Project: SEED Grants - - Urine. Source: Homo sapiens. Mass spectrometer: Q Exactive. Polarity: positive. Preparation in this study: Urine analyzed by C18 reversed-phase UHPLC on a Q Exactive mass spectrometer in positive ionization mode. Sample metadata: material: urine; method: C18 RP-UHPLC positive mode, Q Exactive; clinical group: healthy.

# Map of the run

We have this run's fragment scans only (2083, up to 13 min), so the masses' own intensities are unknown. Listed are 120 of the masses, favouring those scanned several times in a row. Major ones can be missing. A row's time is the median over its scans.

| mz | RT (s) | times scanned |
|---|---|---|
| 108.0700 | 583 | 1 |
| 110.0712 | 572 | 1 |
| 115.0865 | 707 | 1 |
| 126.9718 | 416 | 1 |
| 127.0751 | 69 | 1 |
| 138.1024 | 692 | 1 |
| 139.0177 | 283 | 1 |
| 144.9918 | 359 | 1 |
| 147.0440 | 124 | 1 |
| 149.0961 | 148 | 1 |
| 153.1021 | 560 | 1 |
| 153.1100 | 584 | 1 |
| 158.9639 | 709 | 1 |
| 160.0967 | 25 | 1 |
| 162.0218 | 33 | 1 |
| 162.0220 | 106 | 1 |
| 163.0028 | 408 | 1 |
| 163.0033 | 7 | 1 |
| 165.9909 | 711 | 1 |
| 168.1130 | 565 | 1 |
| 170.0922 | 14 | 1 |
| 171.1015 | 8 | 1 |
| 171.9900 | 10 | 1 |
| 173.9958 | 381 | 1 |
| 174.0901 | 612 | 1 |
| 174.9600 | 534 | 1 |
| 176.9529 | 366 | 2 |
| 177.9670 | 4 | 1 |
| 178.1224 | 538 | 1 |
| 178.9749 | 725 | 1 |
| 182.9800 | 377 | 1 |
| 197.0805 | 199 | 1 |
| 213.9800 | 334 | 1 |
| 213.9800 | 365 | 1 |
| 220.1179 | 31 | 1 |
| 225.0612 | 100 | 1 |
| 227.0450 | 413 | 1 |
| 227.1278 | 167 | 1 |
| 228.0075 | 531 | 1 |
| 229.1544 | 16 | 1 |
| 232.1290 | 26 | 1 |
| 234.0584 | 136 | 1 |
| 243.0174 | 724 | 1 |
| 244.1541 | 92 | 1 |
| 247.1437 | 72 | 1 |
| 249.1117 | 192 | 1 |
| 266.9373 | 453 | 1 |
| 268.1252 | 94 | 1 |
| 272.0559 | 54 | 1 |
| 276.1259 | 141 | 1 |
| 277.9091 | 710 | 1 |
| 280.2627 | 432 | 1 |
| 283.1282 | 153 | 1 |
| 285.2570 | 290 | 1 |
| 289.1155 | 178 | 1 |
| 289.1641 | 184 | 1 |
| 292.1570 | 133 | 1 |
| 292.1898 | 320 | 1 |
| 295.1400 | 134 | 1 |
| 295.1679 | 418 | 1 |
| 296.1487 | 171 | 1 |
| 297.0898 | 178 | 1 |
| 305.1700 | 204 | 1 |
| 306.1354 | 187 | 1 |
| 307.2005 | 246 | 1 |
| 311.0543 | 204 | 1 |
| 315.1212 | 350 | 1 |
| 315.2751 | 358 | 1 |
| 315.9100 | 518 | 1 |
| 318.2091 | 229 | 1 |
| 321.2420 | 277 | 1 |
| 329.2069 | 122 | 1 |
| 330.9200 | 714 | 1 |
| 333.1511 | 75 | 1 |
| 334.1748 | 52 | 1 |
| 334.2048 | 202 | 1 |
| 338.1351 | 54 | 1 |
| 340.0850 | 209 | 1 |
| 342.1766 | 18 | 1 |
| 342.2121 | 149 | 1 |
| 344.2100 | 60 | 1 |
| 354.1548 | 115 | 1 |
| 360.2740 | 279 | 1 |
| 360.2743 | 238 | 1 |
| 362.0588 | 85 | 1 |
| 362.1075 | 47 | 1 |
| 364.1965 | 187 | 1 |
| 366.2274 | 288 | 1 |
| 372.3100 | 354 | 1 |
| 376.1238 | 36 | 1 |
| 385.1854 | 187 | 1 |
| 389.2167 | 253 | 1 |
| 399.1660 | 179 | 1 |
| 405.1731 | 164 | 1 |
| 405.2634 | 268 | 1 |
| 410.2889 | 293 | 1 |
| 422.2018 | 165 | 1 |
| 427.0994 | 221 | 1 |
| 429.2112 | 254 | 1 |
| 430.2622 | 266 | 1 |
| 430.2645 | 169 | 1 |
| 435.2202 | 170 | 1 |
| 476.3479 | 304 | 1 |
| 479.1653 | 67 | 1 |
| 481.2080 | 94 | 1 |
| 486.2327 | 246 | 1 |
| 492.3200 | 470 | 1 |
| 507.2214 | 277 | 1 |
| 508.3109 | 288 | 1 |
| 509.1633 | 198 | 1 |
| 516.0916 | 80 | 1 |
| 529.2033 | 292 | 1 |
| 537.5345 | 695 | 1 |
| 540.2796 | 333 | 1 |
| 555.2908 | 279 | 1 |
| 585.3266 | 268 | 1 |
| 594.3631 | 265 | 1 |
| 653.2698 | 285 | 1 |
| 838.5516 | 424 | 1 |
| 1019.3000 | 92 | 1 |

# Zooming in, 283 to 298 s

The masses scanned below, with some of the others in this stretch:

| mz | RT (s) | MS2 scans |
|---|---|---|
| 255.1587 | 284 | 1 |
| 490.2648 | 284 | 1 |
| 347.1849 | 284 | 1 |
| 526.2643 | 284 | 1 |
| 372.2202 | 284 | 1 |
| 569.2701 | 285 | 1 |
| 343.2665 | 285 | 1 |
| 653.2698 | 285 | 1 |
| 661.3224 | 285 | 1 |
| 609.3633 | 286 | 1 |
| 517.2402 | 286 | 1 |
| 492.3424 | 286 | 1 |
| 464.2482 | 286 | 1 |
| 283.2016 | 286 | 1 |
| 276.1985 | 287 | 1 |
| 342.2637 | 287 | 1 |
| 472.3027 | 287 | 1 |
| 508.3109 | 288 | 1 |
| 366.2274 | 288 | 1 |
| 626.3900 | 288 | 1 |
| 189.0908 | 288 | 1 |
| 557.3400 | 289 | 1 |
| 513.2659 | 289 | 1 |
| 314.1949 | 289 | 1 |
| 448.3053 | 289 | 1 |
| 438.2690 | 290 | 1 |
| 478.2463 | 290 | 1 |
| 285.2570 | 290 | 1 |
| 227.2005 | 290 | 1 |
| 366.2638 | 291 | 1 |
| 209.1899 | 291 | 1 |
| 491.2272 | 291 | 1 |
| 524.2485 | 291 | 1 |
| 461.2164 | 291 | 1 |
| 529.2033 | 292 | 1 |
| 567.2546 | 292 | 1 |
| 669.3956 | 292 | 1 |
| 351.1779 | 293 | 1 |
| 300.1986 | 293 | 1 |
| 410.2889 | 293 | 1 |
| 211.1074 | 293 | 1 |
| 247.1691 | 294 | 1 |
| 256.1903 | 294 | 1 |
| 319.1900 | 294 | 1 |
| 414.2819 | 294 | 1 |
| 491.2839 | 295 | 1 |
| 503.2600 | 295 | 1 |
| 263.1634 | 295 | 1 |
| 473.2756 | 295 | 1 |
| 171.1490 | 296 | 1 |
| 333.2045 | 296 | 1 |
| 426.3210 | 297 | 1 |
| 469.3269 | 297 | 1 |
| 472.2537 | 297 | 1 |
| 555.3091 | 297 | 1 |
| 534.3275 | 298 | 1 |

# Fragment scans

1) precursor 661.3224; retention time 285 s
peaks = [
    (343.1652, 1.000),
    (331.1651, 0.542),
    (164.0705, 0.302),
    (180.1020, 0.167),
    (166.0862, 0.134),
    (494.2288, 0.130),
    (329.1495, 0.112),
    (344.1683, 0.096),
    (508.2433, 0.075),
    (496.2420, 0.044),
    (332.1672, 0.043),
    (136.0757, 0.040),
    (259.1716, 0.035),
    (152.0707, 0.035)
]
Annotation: The ion is C36H45N4O8+. (p = 0.99).
Fragment ions:
164.0705: C9H10NO2+
166.0862: C9H12NO2+
180.1020: C10H14NO2+
329.1495: C18H21N2O4+
331.1651: C18H23N2O4+
343.1652: C19H23N2O4+
494.2288: C27H32N3O6+ (C9H13NO2 lost)
496.2420: C27H34N3O6+ (C9H11NO2 lost)
508.2433: C28H34N3O6+ (C8H11NO2 lost)

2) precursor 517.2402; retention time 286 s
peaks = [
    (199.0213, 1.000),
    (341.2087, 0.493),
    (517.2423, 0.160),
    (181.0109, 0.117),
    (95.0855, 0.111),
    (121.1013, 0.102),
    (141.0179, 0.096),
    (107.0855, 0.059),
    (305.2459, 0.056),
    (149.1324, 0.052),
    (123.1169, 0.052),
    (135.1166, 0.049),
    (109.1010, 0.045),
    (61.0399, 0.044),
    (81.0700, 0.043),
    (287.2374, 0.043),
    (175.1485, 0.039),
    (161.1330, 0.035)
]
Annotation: Ion C26H38NaO9+, likely [M+Na]+ of C26H38O9; structure open. (p = 0.92).
Fragment ions:
81.0700: C6H9+
95.0855: C7H11+
107.0855: C8H11+
109.1010: C8H13+
121.1013: C9H13+
123.1169: C9H15+
135.1166: C10H15+
141.0179: C6H5O4+
149.1324: C11H17+
181.0109: C6H6NaO5+
199.0213: C6H8NaO6+
287.2374: C20H31O+
305.2459: C18H34NaO2+
341.2087: C20H30NaO3+ (C6H8O6 lost)
517.2423: C26H38NaO9+ precursor

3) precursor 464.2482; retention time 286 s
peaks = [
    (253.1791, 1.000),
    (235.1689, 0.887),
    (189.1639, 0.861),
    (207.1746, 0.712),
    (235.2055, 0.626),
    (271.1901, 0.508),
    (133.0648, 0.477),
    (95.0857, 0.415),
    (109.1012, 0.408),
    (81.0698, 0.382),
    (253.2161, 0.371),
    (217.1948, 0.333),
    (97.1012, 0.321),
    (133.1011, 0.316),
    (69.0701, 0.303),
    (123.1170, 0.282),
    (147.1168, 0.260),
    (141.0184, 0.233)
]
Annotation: Ion C21H38NO10+, likely [M+NH4]+ of C21H34O10; structure open. (p = 0.94).
Fragment ions:
69.0701: C5H9+
81.0698: C6H9+
95.0857: C7H11+
97.1012: C7H13+
109.1012: C8H13+
123.1170: C9H15+
133.0648: C9H9O+
133.1011: C10H13+
141.0184: C6H5O4+
147.1168: C11H15+
189.1639: C14H21+
207.1746: C14H23O+
217.1948: C16H25+
235.1689: C15H23O2+
235.2055: C16H27O+
253.1791: C15H25O3+
253.2161: C16H29O2+
271.1901: C15H27O4+ (C6H11NO6 lost)

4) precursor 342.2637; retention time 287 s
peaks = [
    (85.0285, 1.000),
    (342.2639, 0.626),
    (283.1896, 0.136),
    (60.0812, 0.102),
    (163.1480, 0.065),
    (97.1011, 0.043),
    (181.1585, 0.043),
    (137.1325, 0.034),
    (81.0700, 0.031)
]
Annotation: acylcarnitine; CAR 12:1; C19H35NO4; [M+H]+.
Fragment ions:
60.0812: C3H10N+
85.0285: C4H5O2+
97.1011: C7H13+
163.1480: C12H19+ (C7H17NO4 lost)
181.1585: C12H21O+ (C7H15NO3 lost)
283.1896: C16H27O4+ (C3H9N lost)
342.2639: C19H36NO4+ precursor

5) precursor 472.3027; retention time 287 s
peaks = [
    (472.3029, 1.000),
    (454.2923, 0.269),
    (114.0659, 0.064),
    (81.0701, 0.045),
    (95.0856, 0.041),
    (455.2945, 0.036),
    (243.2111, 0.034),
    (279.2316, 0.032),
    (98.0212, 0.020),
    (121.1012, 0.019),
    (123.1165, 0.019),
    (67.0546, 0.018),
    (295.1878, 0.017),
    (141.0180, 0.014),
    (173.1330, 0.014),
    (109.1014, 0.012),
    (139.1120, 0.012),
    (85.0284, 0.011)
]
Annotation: Ion C26H43NNaO5+, likely [M+Na]+ of C26H43NO5; structure open. (p = 0.92).
Fragment ions:
67.0546: C5H7+
81.0701: C6H9+
85.0284: C4H5O2+
95.0856: C7H11+
98.0212: C2H5NNaO2+
109.1014: C8H13+
121.1012: C9H13+
123.1165: C9H15+
139.1120: C9H15O+
141.0180: C6H5O4+
173.1330: C13H17+
243.2111: C18H27+
279.2316: C18H31O2+ (C8H12NNaO3 lost)
295.1878: C15H28NaO4+ (C11H15NO lost)
454.2923: C26H41NNaO4+ (H2O lost)
472.3029: C26H43NNaO5+ precursor

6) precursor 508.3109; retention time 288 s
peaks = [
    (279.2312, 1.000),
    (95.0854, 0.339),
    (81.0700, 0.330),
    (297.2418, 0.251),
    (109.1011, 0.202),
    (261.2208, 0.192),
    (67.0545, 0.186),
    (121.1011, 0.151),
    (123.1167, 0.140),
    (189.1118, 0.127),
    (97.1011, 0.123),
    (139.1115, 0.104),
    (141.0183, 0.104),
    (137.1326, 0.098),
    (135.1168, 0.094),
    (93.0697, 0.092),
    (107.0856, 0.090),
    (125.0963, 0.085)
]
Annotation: Ion C24H46NO10+, likely [M+NH4]+ of C24H42O10; structure open. (p = 0.97). Class: Fatty Acyls.
Fragment ions:
67.0545: C5H7+
81.0700: C6H9+
93.0697: C7H9+
95.0854: C7H11+
97.1011: C7H13+
107.0856: C8H11+
109.1011: C8H13+
121.1011: C9H13+
123.1167: C9H15+
125.0963: C8H13O+
135.1168: C10H15+
137.1326: C10H17+
139.1115: C9H15O+
141.0183: C6H5O4+
189.1118: C9H17O4+
261.2208: C18H29O+
279.2312: C18H31O2+
297.2418: C18H33O3+
Structure candidates for C24H42O10 [M+NH4]+, most likely first:
0.11 12-Hydroxy-13-O-glucuronoside-octadec-9Z-enoate, CCCCCC(O)C(CC=CCCCCCCCC(=O)O)OC1OC(C(=O)O)C(O)C(O)C1O
0.11 12-O-Glucuronoside-13-hydroxyoctadec-9Z-enoate, CCCCCC(OC1OC(C(=O)O)C(O)C(O)C1O)C(O)CC=CCCCCCCCC(=O)O
0.06 9-Hydroxy-10-O-glucuronoside-12Z-octadecenoate, CCCCCC=CCC(OC1OC(C(=O)O)C(O)C(O)C1O)C(O)CCCCCCCC(=O)O
0.04 10-Hydroxy-octadec-12Z-enoate-9-glucuronide, CCCCCC=CCC(O)C(CCCCCCCC(=O)O)OC1OC(C(=O)O)C(O)C(O)C1O
0.68 something else

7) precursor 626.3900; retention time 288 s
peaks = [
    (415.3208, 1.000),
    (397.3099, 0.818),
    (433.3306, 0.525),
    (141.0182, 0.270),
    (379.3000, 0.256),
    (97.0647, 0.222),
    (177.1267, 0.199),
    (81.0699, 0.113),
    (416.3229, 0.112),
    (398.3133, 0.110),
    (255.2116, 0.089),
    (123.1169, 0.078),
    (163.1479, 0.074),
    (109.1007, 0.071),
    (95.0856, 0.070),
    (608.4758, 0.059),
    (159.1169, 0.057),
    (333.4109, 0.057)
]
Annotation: Ion C33H56NO10+, likely [M+NH4]+ of C33H52O10; structure open. (p = 0.91). Class: Steroids and steroid derivatives.
Fragment ions:
81.0699: C6H9+
95.0856: C7H11+
97.0647: C6H9O+
109.1007: C8H13+
123.1169: C9H15+
141.0182: C6H5O4+
159.1169: C12H15+
163.1479: C12H19+
177.1267: C12H17O+
255.2116: C19H27+
397.3099: C27H41O2+
415.3208: C27H43O3+
433.3306: C27H45O4+ (C6H11NO6 lost)

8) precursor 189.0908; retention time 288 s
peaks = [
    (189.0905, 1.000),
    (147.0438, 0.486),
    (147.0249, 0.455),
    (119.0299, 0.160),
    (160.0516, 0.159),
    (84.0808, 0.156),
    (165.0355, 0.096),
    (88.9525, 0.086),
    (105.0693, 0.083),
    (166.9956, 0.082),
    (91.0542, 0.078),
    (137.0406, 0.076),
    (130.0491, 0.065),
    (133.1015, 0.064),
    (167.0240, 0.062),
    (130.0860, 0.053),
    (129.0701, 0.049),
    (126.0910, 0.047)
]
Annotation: Losses from the precursor: C3H6 to 147.0438, C2H4O2 to 129.0701. Fragments with one fitting formula: 133.1015 C10H13+, 129.0701 C10H9+, 105.0693 C8H9+, 91.0542 C7H7+, 84.0808 C5H10N+.

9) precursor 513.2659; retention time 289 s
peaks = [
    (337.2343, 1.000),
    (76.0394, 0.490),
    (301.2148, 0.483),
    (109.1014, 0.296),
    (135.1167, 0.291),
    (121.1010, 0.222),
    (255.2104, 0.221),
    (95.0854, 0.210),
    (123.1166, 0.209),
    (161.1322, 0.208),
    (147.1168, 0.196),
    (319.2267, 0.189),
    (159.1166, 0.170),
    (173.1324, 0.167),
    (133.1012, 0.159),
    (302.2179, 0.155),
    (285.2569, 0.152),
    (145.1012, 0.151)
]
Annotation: Elutes with scan 6, and together they fit one molecule, C24H42O10, as [M+NH4]+ there and [M+Na]+ here. That would make the ion C24H42NaO10+.
Fragment ions:
95.0854: C7H11+
109.1014: C8H13+
121.1010: C9H13+
123.1166: C9H15+
133.1012: C10H13+
135.1167: C10H15+
145.1012: C11H13+
147.1168: C11H15+
159.1166: C12H15+
161.1322: C12H17+
173.1324: C13H17+
255.2104: C19H27+
285.2569: C21H33+
301.2148: C18H30NaO2+
319.2267: C20H31O3+
337.2343: C18H34NaO4+ (C6H8O6 lost)

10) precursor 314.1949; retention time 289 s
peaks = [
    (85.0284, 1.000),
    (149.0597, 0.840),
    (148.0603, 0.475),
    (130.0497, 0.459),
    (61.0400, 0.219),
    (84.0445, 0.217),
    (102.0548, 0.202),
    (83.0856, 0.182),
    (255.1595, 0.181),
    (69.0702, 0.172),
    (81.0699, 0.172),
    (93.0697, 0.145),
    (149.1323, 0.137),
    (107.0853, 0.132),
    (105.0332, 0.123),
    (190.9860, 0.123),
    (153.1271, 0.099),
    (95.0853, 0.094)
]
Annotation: Lipid: CAR 9:2;O (C16H27NO5, [M+H]+).
Fragment ions:
69.0702: C5H9+
81.0699: C6H9+
83.0856: C6H11+
84.0445: C4H6NO+
85.0284: C4H5O2+
93.0697: C7H9+
95.0853: C7H11+
102.0548: C4H8NO2+
105.0332: C7H5O+
107.0853: C8H11+
130.0497: C5H8NO3+ (C11H20O2 lost)
148.0603: C5H10NO4+ (C11H18O lost)
149.0597: C9H9O2+
149.1323: C11H17+ (C5H11NO5 lost)
153.1271: C10H17O+ (C6H11NO4 lost)
255.1595: C14H23O4+ (C2H5NO lost)

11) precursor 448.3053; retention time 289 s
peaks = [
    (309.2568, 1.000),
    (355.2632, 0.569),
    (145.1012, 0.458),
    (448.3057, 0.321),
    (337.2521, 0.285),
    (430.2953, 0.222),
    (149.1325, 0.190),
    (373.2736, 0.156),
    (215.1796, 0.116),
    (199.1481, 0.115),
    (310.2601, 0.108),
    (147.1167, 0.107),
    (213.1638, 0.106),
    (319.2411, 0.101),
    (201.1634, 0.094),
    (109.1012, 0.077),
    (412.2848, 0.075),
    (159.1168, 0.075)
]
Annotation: The ion is C26H42NO5+. (p = 1.00).
Fragment ions:
109.1012: C8H13+
145.1012: C11H13+
147.1167: C11H15+
149.1325: C11H17+
159.1168: C12H15+
199.1481: C15H19+
201.1634: C15H21+
213.1638: C16H21+
215.1796: C16H23+
309.2568: C23H33+ (C3H9NO5 lost)
319.2411: C24H31+
337.2521: C24H33O+
355.2632: C24H35O2+ (C2H7NO3 lost)
373.2736: C24H37O3+ (C2H5NO2 lost)
412.2848: C26H38NO3+ (2 H2O lost)
430.2953: C26H40NO4+ (H2O lost)
448.3057: C26H42NO5+ precursor

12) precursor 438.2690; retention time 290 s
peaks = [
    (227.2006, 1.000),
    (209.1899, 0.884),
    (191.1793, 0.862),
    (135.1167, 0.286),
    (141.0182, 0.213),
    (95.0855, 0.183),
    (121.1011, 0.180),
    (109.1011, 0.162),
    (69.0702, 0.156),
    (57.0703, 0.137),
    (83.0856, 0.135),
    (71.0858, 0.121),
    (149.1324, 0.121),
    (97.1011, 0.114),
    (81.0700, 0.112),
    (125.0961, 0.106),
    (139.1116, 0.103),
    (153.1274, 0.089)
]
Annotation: Ion C20H40NO9+, likely [M+NH4]+ of C20H36O9; structure open. (p = 0.99). Class: Fatty Acyls.
Fragment ions:
57.0703: C4H9+
69.0702: C5H9+
71.0858: C5H11+
81.0700: C6H9+
83.0856: C6H11+
95.0855: C7H11+
97.1011: C7H13+
109.1011: C8H13+
121.1011: C9H13+
125.0961: C8H13O+
135.1167: C10H15+
139.1116: C9H15O+
141.0182: C6H5O4+
149.1324: C11H17+
153.1274: C10H17O+
191.1793: C14H23+
209.1899: C14H25O+
227.2006: C14H27O2+

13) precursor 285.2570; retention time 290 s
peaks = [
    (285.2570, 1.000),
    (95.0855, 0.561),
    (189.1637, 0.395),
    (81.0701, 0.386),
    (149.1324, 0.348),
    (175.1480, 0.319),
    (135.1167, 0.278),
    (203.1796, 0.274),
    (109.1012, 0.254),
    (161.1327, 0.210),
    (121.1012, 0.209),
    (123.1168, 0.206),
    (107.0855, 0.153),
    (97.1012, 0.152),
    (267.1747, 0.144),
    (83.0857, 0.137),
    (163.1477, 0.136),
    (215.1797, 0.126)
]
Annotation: The ion is C21H33+. (p = 1.00). Class: Steroids and steroid derivatives.
Fragment ions:
81.0701: C6H9+
83.0857: C6H11+
95.0855: C7H11+ (C14H22 lost)
97.1012: C7H13+ (C14H20 lost)
107.0855: C8H11+ (C13H22 lost)
109.1012: C8H13+ (C13H20 lost)
121.1012: C9H13+ (C12H20 lost)
123.1168: C9H15+ (C12H18 lost)
135.1167: C10H15+ (C11H18 lost)
149.1324: C11H17+ (C10H16 lost)
161.1327: C12H17+ (C9H16 lost)
163.1477: C12H19+ (C9H14 lost)
175.1480: C13H19+ (C8H14 lost)
189.1637: C14H21+ (C7H12 lost)
203.1796: C15H23+ (C6H10 lost)
215.1797: C16H23+ (C5H10 lost)
285.2570: C21H33+ precursor
Structure candidates, most likely first:
0.45 pregnanediol, CC(O)C1CCC2C3CCC4CC(O)CCC4(C)C3CCC12C as [M+H-2H2O]+
0.04 5alpha-pregnene-3beta-ol, C=CC1CCC2C3CCC4CC(O)CCC4(C)C3CCC12C as [M+H-H2O]+
0.51 something else

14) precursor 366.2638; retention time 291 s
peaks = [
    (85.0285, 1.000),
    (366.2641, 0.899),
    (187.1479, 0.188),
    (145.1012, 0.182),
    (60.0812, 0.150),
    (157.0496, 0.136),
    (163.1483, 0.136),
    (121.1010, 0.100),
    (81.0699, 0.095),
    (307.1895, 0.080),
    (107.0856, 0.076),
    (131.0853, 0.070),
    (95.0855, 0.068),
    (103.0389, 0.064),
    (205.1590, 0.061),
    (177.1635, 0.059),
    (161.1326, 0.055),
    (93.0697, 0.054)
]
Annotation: acylcarnitine; CAR 14:3; C21H35NO4; [M+H]+.
Fragment ions:
60.0812: C3H10N+
81.0699: C6H9+
85.0285: C4H5O2+
93.0697: C7H9+
95.0855: C7H11+
103.0389: C4H7O3+
107.0856: C8H11+
121.1010: C9H13+
131.0853: C10H11+
145.1012: C11H13+
157.0496: C7H9O4+
161.1326: C12H17+
163.1483: C12H19+
177.1635: C13H21+ (C8H15NO4 lost)
187.1479: C14H19+ (C7H17NO4 lost)
205.1590: C14H21O+ (C7H15NO3 lost)
307.1895: C18H27O4+ (C3H9N lost)
366.2641: C21H36NO4+ precursor

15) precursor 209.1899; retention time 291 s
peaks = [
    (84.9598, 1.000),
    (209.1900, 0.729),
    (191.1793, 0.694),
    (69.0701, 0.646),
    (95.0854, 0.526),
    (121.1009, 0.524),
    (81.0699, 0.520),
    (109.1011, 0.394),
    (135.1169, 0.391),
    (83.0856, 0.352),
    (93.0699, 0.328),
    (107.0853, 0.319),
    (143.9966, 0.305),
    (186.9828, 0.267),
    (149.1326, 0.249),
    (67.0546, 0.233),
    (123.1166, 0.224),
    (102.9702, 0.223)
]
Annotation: The ion is C14H25O+. (p = 1.00). Class: Fatty Acyls.
Fragment ions:
67.0546: C5H7+ (C9H18O lost)
69.0701: C5H9+ (C9H16O lost)
81.0699: C6H9+ (C8H16O lost)
83.0856: C6H11+ (C8H14O lost)
93.0699: C7H9+ (C7H16O lost)
95.0854: C7H11+ (C7H14O lost)
107.0853: C8H11+ (C6H14O lost)
109.1011: C8H13+ (C6H12O lost)
121.1009: C9H13+ (C5H12O lost)
123.1166: C9H15+ (C5H10O lost)
135.1169: C10H15+ (C4H10O lost)
149.1326: C11H17+ (C3H8O lost)
191.1793: C14H23+ (H2O lost)
209.1900: C14H25O+ precursor

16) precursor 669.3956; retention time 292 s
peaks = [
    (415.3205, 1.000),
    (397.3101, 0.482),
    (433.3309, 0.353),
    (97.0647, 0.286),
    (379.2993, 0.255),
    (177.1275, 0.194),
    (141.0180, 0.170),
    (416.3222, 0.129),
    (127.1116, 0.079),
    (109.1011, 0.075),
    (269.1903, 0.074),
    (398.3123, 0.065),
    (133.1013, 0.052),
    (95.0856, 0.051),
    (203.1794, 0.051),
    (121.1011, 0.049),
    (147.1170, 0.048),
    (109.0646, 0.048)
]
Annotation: Fragments with one fitting formula: 133.1013 C10H13+, 127.1116 C8H15O+, 109.1011 C8H13+, 97.0647 C6H9O+, 95.0856 C7H11+. Candidate ion formulas, none certain: C34H57N2O11+ 0.28.

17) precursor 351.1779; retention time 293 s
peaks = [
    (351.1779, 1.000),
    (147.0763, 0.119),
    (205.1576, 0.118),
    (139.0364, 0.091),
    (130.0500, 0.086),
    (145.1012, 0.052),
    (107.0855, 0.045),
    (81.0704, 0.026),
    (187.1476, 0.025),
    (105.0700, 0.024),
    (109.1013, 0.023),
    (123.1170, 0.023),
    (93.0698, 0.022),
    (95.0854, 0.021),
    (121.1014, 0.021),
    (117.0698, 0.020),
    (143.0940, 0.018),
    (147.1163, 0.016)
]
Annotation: Fragments with one fitting formula: 147.1163 C11H15+, 147.0763 C5H11N2O3+, 145.1012 C11H13+, 130.0500 C5H8NO3+, 123.1170 C9H15+, 121.1014 C9H13+, 117.0698 C9H9+, 109.1013 C8H13+, 107.0855 C8H11+, 105.0700 C8H9+, 95.0854 C7H11+, 93.0698 C7H9+, 81.0704 C6H9+.

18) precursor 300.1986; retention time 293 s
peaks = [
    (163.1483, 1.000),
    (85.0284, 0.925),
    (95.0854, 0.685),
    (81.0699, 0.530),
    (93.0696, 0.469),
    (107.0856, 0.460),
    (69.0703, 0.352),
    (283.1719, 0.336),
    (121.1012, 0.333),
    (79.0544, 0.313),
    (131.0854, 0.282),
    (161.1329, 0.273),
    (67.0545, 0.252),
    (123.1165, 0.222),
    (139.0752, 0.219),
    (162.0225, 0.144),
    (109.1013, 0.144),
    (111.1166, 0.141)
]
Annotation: Tentative composition C16H30NO2S+. (p = 0.81).
Fragment ions:
67.0545: C5H7+
69.0703: C5H9+
79.0544: C6H7+
81.0699: C6H9+
85.0284: C4H5O2+
93.0696: C7H9+
95.0854: C7H11+
107.0856: C8H11+ (C8H19NO2S lost)
109.1013: C8H13+ (C8H17NO2S lost)
111.1166: C8H15+ (C8H15NO2S lost)
121.1012: C9H13+ (C7H17NO2S lost)
123.1165: C9H15+ (C7H15NO2S lost)
131.0854: C10H11+
139.0752: C8H11O2+ (C8H19NS lost)
161.1329: C12H17+
163.1483: C12H19+ (C4H11NO2S lost)
283.1719: C16H27O2S+ (NH3 lost)

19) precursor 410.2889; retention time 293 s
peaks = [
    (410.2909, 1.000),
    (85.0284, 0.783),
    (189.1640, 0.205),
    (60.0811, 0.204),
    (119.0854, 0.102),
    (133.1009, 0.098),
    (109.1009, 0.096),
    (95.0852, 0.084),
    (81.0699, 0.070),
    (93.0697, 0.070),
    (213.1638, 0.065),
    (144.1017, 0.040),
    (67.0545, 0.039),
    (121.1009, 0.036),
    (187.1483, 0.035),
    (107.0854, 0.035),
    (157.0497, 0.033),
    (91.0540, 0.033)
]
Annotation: Level 3: CAR 16:3;O | C23H39NO5 | [M+H]+.
Fragment ions:
60.0811: C3H10N+
67.0545: C5H7+
81.0699: C6H9+
85.0284: C4H5O2+
91.0540: C7H7+
93.0697: C7H9+
95.0852: C7H11+
107.0854: C8H11+
109.1009: C8H13+
119.0854: C9H11+
121.1009: C9H13+
133.1009: C10H13+
144.1017: C7H14NO2+
157.0497: C7H9O4+
187.1483: C14H19+
189.1640: C14H21+
213.1638: C16H21+
410.2909: C23H40NO5+ precursor

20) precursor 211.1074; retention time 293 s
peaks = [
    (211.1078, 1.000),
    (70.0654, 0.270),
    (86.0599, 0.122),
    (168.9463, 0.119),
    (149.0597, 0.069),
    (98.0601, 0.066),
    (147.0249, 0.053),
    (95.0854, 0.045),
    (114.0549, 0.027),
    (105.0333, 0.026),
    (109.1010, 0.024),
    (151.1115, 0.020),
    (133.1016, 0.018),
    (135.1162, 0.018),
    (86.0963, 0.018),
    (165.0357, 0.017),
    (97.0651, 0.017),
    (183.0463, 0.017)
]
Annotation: [M+H]+ of C10H14N2O3; a weak lead is Cyclic-Pro-hyp, O=C1C2CC(O)CN2C(=O)C2CCCN12 or something close to it. (p = 0.50). Class: Carboxylic acids and derivatives.
Fragment ions:
70.0654: C4H8N+ (C6H7NO3 lost)
86.0599: C4H8NO+ (C6H7NO2 lost)
86.0963: C5H12N+ (C5H3NO3 lost)
95.0854: C7H11+ (C3H4N2O3 lost)
97.0651: C6H9O+ (C4H6N2O2 lost)
98.0601: C5H8NO+ (C5H7NO2 lost)
105.0333: C7H5O+ (C3H10N2O2 lost)
109.1010: C8H13+ (C2H2N2O3 lost)
114.0549: C5H8NO2+ (C5H7NO lost)
149.0597: C9H9O2+ (CH6N2O lost)
211.1078: C10H15N2O3+ precursor
Structure candidates for C10H14N2O3 [M+H]+, most likely first:
0.29 Cyclic-Pro-hyp, O=C1C2CC(O)CN2C(=O)C2CCCN12
0.71 something else

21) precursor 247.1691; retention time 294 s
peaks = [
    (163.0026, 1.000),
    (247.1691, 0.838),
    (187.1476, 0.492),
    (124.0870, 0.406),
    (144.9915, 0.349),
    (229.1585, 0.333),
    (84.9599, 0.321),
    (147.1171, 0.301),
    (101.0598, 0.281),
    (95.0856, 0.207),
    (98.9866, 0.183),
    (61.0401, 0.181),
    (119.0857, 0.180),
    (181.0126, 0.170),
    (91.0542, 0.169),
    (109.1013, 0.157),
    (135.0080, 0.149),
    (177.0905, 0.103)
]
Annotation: The ion is C16H23O2+. This scan alone may not settle the call.

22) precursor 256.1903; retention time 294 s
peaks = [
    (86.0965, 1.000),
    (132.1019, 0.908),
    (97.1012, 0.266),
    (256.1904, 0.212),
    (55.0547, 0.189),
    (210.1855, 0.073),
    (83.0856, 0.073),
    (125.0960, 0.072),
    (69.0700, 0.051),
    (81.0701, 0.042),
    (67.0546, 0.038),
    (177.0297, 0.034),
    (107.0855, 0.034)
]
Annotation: Ion C14H26NO3+, likely [M+H]+ of C14H25NO3; structure open. (p = 0.84). Class: Carboxylic acids and derivatives.
Fragment ions:
55.0547: C4H7+
69.0700: C5H9+ (C9H17NO3 lost)
81.0701: C6H9+ (C8H17NO3 lost)
83.0856: C6H11+ (C8H15NO3 lost)
86.0965: C5H12N+ (C9H14O3 lost)
97.1012: C7H13+ (C7H13NO3 lost)
125.0960: C8H13O+ (C6H13NO2 lost)
132.1019: C6H14NO2+ (C8H12O lost)
210.1855: C13H24NO+ (CH2O2 lost)
256.1904: C14H26NO3+ precursor

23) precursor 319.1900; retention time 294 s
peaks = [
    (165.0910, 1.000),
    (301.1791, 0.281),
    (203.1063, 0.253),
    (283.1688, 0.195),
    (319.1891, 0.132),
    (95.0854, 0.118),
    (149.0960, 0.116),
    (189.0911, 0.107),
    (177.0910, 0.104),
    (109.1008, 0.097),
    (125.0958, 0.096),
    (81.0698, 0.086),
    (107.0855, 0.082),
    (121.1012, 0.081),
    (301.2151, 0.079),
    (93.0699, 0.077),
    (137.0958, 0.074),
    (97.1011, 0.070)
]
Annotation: The ion is C19H27O4+. (p = 1.00).
Fragment ions:
81.0698: C6H9+
93.0699: C7H9+
95.0854: C7H11+
97.1011: C7H13+
107.0855: C8H11+
109.1008: C8H13+
121.1012: C9H13+ (C10H14O4 lost)
125.0958: C8H13O+ (C11H14O3 lost)
137.0958: C9H13O+ (C10H14O3 lost)
149.0960: C10H13O+ (C9H14O3 lost)
165.0910: C10H13O2+ (C9H14O2 lost)
177.0910: C11H13O2+ (C8H14O2 lost)
189.0911: C12H13O2+ (C7H14O2 lost)
203.1063: C13H15O2+ (C6H12O2 lost)
283.1688: C19H23O2+ (2 H2O lost)
301.1791: C19H25O3+ (H2O lost)
319.1891: C19H27O4+ precursor

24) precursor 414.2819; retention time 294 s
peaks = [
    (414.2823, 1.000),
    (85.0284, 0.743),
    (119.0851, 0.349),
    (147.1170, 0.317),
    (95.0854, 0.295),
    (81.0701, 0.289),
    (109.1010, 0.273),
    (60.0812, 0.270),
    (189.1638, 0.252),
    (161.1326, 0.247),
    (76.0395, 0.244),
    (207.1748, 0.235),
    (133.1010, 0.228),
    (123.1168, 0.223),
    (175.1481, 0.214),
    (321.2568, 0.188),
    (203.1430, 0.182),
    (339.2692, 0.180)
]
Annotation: Fragments with one fitting formula: 161.1326 C12H17+, 147.1170 C11H15+, 133.1010 C10H13+, 123.1168 C9H15+, 119.0851 C9H11+, 109.1010 C8H13+, 95.0854 C7H11+, 85.0284 C4H5O2+, 81.0701 C6H9+, 76.0395 C2H6NO2+, 60.0812 C3H10N+. Candidate ion formulas, none certain: C20H41NNaO6+ 0.10.

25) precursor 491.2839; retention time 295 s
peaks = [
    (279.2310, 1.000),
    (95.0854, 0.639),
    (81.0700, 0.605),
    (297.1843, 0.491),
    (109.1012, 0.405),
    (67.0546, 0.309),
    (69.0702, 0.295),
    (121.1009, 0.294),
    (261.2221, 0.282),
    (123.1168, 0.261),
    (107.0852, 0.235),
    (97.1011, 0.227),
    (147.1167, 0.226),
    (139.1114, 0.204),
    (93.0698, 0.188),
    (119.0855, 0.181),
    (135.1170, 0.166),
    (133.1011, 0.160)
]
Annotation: Ion C24H43O10+, likely [M+H]+ of C24H42O10; structure open. (p = 0.84). Class: Fatty Acyls.
Fragment ions:
67.0546: C5H7+
69.0702: C5H9+
81.0700: C6H9+
93.0698: C7H9+
95.0854: C7H11+
97.1011: C7H13+
107.0852: C8H11+
109.1012: C8H13+
119.0855: C9H11+
121.1009: C9H13+
123.1168: C9H15+
133.1011: C10H13+
135.1170: C10H15+
139.1114: C9H15O+
147.1167: C11H15+
261.2221: C18H29O+
279.2310: C18H31O2+
Structure candidates for C24H42O10 [M+H]+, most likely first:
0.10 9-Hydroxy-10-O-glucuronoside-12Z-octadecenoate, CCCCCC=CCC(OC1OC(C(=O)O)C(O)C(O)C1O)C(O)CCCCCCCC(=O)O
0.08 12-Hydroxy-13-O-glucuronoside-octadec-9Z-enoate, CCCCCC(O)C(CC=CCCCCCCCC(=O)O)OC1OC(C(=O)O)C(O)C(O)C1O
0.08 12-O-Glucuronoside-13-hydroxyoctadec-9Z-enoate, CCCCCC(OC1OC(C(=O)O)C(O)C(O)C1O)C(O)CC=CCCCCCCCC(=O)O
0.74 something else

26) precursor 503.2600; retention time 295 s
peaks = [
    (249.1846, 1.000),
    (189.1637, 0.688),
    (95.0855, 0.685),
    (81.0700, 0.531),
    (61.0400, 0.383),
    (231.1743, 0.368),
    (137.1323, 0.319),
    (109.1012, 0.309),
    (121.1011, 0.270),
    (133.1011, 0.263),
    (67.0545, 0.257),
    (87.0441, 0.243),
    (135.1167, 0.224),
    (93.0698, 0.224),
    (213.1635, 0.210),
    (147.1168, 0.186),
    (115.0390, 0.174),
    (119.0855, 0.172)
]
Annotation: Ion C26H40NaO8+, likely [M+Na]+ of C26H40O8; structure open. This scan alone may not settle the call. (p = 0.74).
Fragment ions:
67.0545: C5H7+
81.0700: C6H9+
87.0441: C4H7O2+
93.0698: C7H9+
95.0855: C7H11+
109.1012: C8H13+
115.0390: C5H7O3+
119.0855: C9H11+
121.1011: C9H13+
133.1011: C10H13+
135.1167: C10H15+
137.1323: C10H17+
147.1168: C11H15+
189.1637: C14H21+
213.1635: C16H21+
231.1743: C16H23O+
249.1846: C16H25O2+

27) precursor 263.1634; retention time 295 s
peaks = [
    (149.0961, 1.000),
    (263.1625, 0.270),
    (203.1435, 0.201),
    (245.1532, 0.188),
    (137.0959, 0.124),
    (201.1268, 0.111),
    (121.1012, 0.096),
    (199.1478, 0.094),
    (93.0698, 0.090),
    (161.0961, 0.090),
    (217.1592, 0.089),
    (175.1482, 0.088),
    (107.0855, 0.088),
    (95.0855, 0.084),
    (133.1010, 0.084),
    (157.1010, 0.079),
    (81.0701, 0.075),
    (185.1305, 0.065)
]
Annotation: Ion C16H23O3+, likely [M+H]+ of C16H22O3; structure open. (p = 0.84).
Fragment ions:
81.0701: C6H9+ (C10H14O3 lost)
93.0698: C7H9+ (C9H14O3 lost)
95.0855: C7H11+ (C9H12O3 lost)
107.0855: C8H11+ (C8H12O3 lost)
121.1012: C9H13+ (C7H10O3 lost)
133.1010: C10H13+ (C6H10O3 lost)
137.0959: C9H13O+ (C7H10O2 lost)
149.0961: C10H13O+ (C6H10O2 lost)
157.1010: C12H13+ (C4H10O3 lost)
161.0961: C11H13O+ (C5H10O2 lost)
175.1482: C13H19+ (C3H4O3 lost)
199.1478: C15H19+ (CH2O2 + H2O lost)
201.1268: C14H17O+ (C2H6O2 lost)
203.1435: C14H19O+ (C2H4O2 lost)
217.1592: C15H21O+ (CH2O2 lost)
245.1532: C16H21O2+ (H2O lost)
263.1625: C16H23O3+ precursor

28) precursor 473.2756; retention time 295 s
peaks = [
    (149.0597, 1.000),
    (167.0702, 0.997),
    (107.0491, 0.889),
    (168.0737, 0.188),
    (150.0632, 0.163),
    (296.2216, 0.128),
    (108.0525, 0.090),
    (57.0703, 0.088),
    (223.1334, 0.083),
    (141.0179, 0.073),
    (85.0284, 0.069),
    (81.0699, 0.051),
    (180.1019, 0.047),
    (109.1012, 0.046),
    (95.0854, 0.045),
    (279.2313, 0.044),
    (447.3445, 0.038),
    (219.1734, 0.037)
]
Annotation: Tentative composition C24H41O9+. This ion alone may not settle the call. (p = 0.67).
Fragment ions:
57.0703: C4H9+
81.0699: C6H9+
85.0284: C4H5O2+
95.0854: C7H11+
107.0491: C7H7O+
109.1012: C8H13+
141.0179: C6H5O4+
149.0597: C9H9O2+
167.0702: C9H11O3+
223.1334: C13H19O3+
279.2313: C18H31O2+ (C6H10O7 lost)

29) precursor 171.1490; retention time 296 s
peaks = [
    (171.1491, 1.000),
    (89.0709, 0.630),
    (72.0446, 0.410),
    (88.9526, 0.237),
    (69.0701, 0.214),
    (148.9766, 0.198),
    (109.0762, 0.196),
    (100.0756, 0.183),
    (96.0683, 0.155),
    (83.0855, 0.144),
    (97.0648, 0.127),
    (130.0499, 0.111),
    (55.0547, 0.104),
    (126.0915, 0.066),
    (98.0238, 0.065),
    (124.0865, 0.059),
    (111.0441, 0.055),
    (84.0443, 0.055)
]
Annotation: Ion C9H19N2O+, likely [M+H]+ of C9H18N2O; structure open. (p = 0.92).
Fragment ions:
55.0547: C4H7+ (C5H12N2O lost)
69.0701: C5H9+ (C4H10N2O lost)
72.0446: C3H6NO+ (C6H13N lost)
83.0855: C6H11+ (C3H8N2O lost)
84.0443: C4H6NO+ (C5H13N lost)
89.0709: C3H9N2O+ (C6H10 lost)
97.0648: C6H9O+ (C3H10N2 lost)
100.0756: C5H10NO+ (C4H9N lost)
109.0762: C6H9N2+
126.0915: C7H12NO+ (C2H7N lost)
171.1491: C9H19N2O+ precursor

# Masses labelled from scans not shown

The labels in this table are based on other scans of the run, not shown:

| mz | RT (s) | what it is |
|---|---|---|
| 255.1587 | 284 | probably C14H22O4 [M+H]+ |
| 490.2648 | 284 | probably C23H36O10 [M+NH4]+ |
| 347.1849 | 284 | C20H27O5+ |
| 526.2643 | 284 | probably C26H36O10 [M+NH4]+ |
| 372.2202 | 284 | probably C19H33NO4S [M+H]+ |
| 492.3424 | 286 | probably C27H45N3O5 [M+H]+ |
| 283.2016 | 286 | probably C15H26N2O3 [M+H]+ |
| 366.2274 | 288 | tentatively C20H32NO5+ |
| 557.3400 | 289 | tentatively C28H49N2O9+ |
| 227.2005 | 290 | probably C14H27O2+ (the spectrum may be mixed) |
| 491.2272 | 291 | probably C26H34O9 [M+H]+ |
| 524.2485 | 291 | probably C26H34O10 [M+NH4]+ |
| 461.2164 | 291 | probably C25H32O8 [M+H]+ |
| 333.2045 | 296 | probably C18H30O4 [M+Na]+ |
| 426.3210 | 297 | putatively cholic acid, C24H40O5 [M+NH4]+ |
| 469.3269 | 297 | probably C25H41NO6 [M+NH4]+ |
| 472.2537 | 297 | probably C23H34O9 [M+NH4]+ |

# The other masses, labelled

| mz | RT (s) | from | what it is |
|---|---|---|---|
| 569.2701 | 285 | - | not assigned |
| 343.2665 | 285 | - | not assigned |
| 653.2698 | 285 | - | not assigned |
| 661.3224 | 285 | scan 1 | C36H45N4O8+ |
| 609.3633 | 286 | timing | probably [M+H]+ of the molecule that gives 626.3900 (C33H52O10) |
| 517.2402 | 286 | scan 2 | probably C26H38O9 [M+Na]+ |
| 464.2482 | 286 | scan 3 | probably C21H34O10 [M+NH4]+ |
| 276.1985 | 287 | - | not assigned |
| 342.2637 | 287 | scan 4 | CAR 12:1, C19H35NO4 [M+H]+ |
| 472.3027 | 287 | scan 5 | probably C26H43NO5 [M+Na]+ |
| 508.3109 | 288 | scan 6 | probably C24H42O10 [M+NH4]+ |
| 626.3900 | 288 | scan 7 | probably C33H52O10 [M+NH4]+ |
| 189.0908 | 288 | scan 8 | not assigned |
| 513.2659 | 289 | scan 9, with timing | probably [M+Na]+ of the molecule that gives 508.3109 (C24H42O10) |
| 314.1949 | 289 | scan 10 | CAR 9:2;O, C16H27NO5 [M+H]+ |
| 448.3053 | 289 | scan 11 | C26H42NO5+ |
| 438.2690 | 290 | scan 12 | probably C20H36O9 [M+NH4]+ |
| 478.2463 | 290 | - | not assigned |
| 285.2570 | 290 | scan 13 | C21H33+ |
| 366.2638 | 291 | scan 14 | CAR 14:3, C21H35NO4 [M+H]+ |
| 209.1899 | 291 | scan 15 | C14H25O+ |
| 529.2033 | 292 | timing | probably [M+Na]+ of the molecule that gives 524.2485 (C26H34O10) |
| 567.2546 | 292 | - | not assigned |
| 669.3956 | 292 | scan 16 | not assigned |
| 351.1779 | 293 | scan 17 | not assigned |
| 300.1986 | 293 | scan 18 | tentatively C16H30NO2S+ |
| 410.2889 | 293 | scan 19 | CAR 16:3;O, C23H39NO5 [M+H]+ |
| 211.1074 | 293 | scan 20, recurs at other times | tentatively Cyclic-Pro-hyp or an isomer, C10H14N2O3 [M+H]+ (perhaps background, or a peak's tail) |
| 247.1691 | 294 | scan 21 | probably C16H23O2+ |
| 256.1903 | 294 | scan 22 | probably C14H25NO3 [M+H]+ |
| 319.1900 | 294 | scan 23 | C19H27O4+ |
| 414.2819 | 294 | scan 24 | not assigned |
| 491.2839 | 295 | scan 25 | probably C24H42O10 [M+H]+ |
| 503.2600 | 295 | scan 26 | probably C26H40O8 [M+Na]+ |
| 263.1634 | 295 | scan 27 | probably C16H22O3 [M+H]+ |
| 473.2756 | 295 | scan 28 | tentatively C24H41O9+ |
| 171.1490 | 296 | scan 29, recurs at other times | probably C9H18N2O [M+H]+ (perhaps background, or a peak's tail) |
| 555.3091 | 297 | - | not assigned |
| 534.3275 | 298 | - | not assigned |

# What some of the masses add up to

- At 288 s, 2 masses probably come from one molecule, C24H42O10: 508.3109 [M+NH4]+ and 513.2659 [M+Na]+.
- At 288 s, 2 masses probably come from one molecule, C33H52O10: 626.3900 [M+NH4]+ and 609.3633 [M+H]+.
- At 291 s, 2 masses probably come from one molecule, C26H34O10: 524.2485 [M+NH4]+ and 529.2033 [M+Na]+.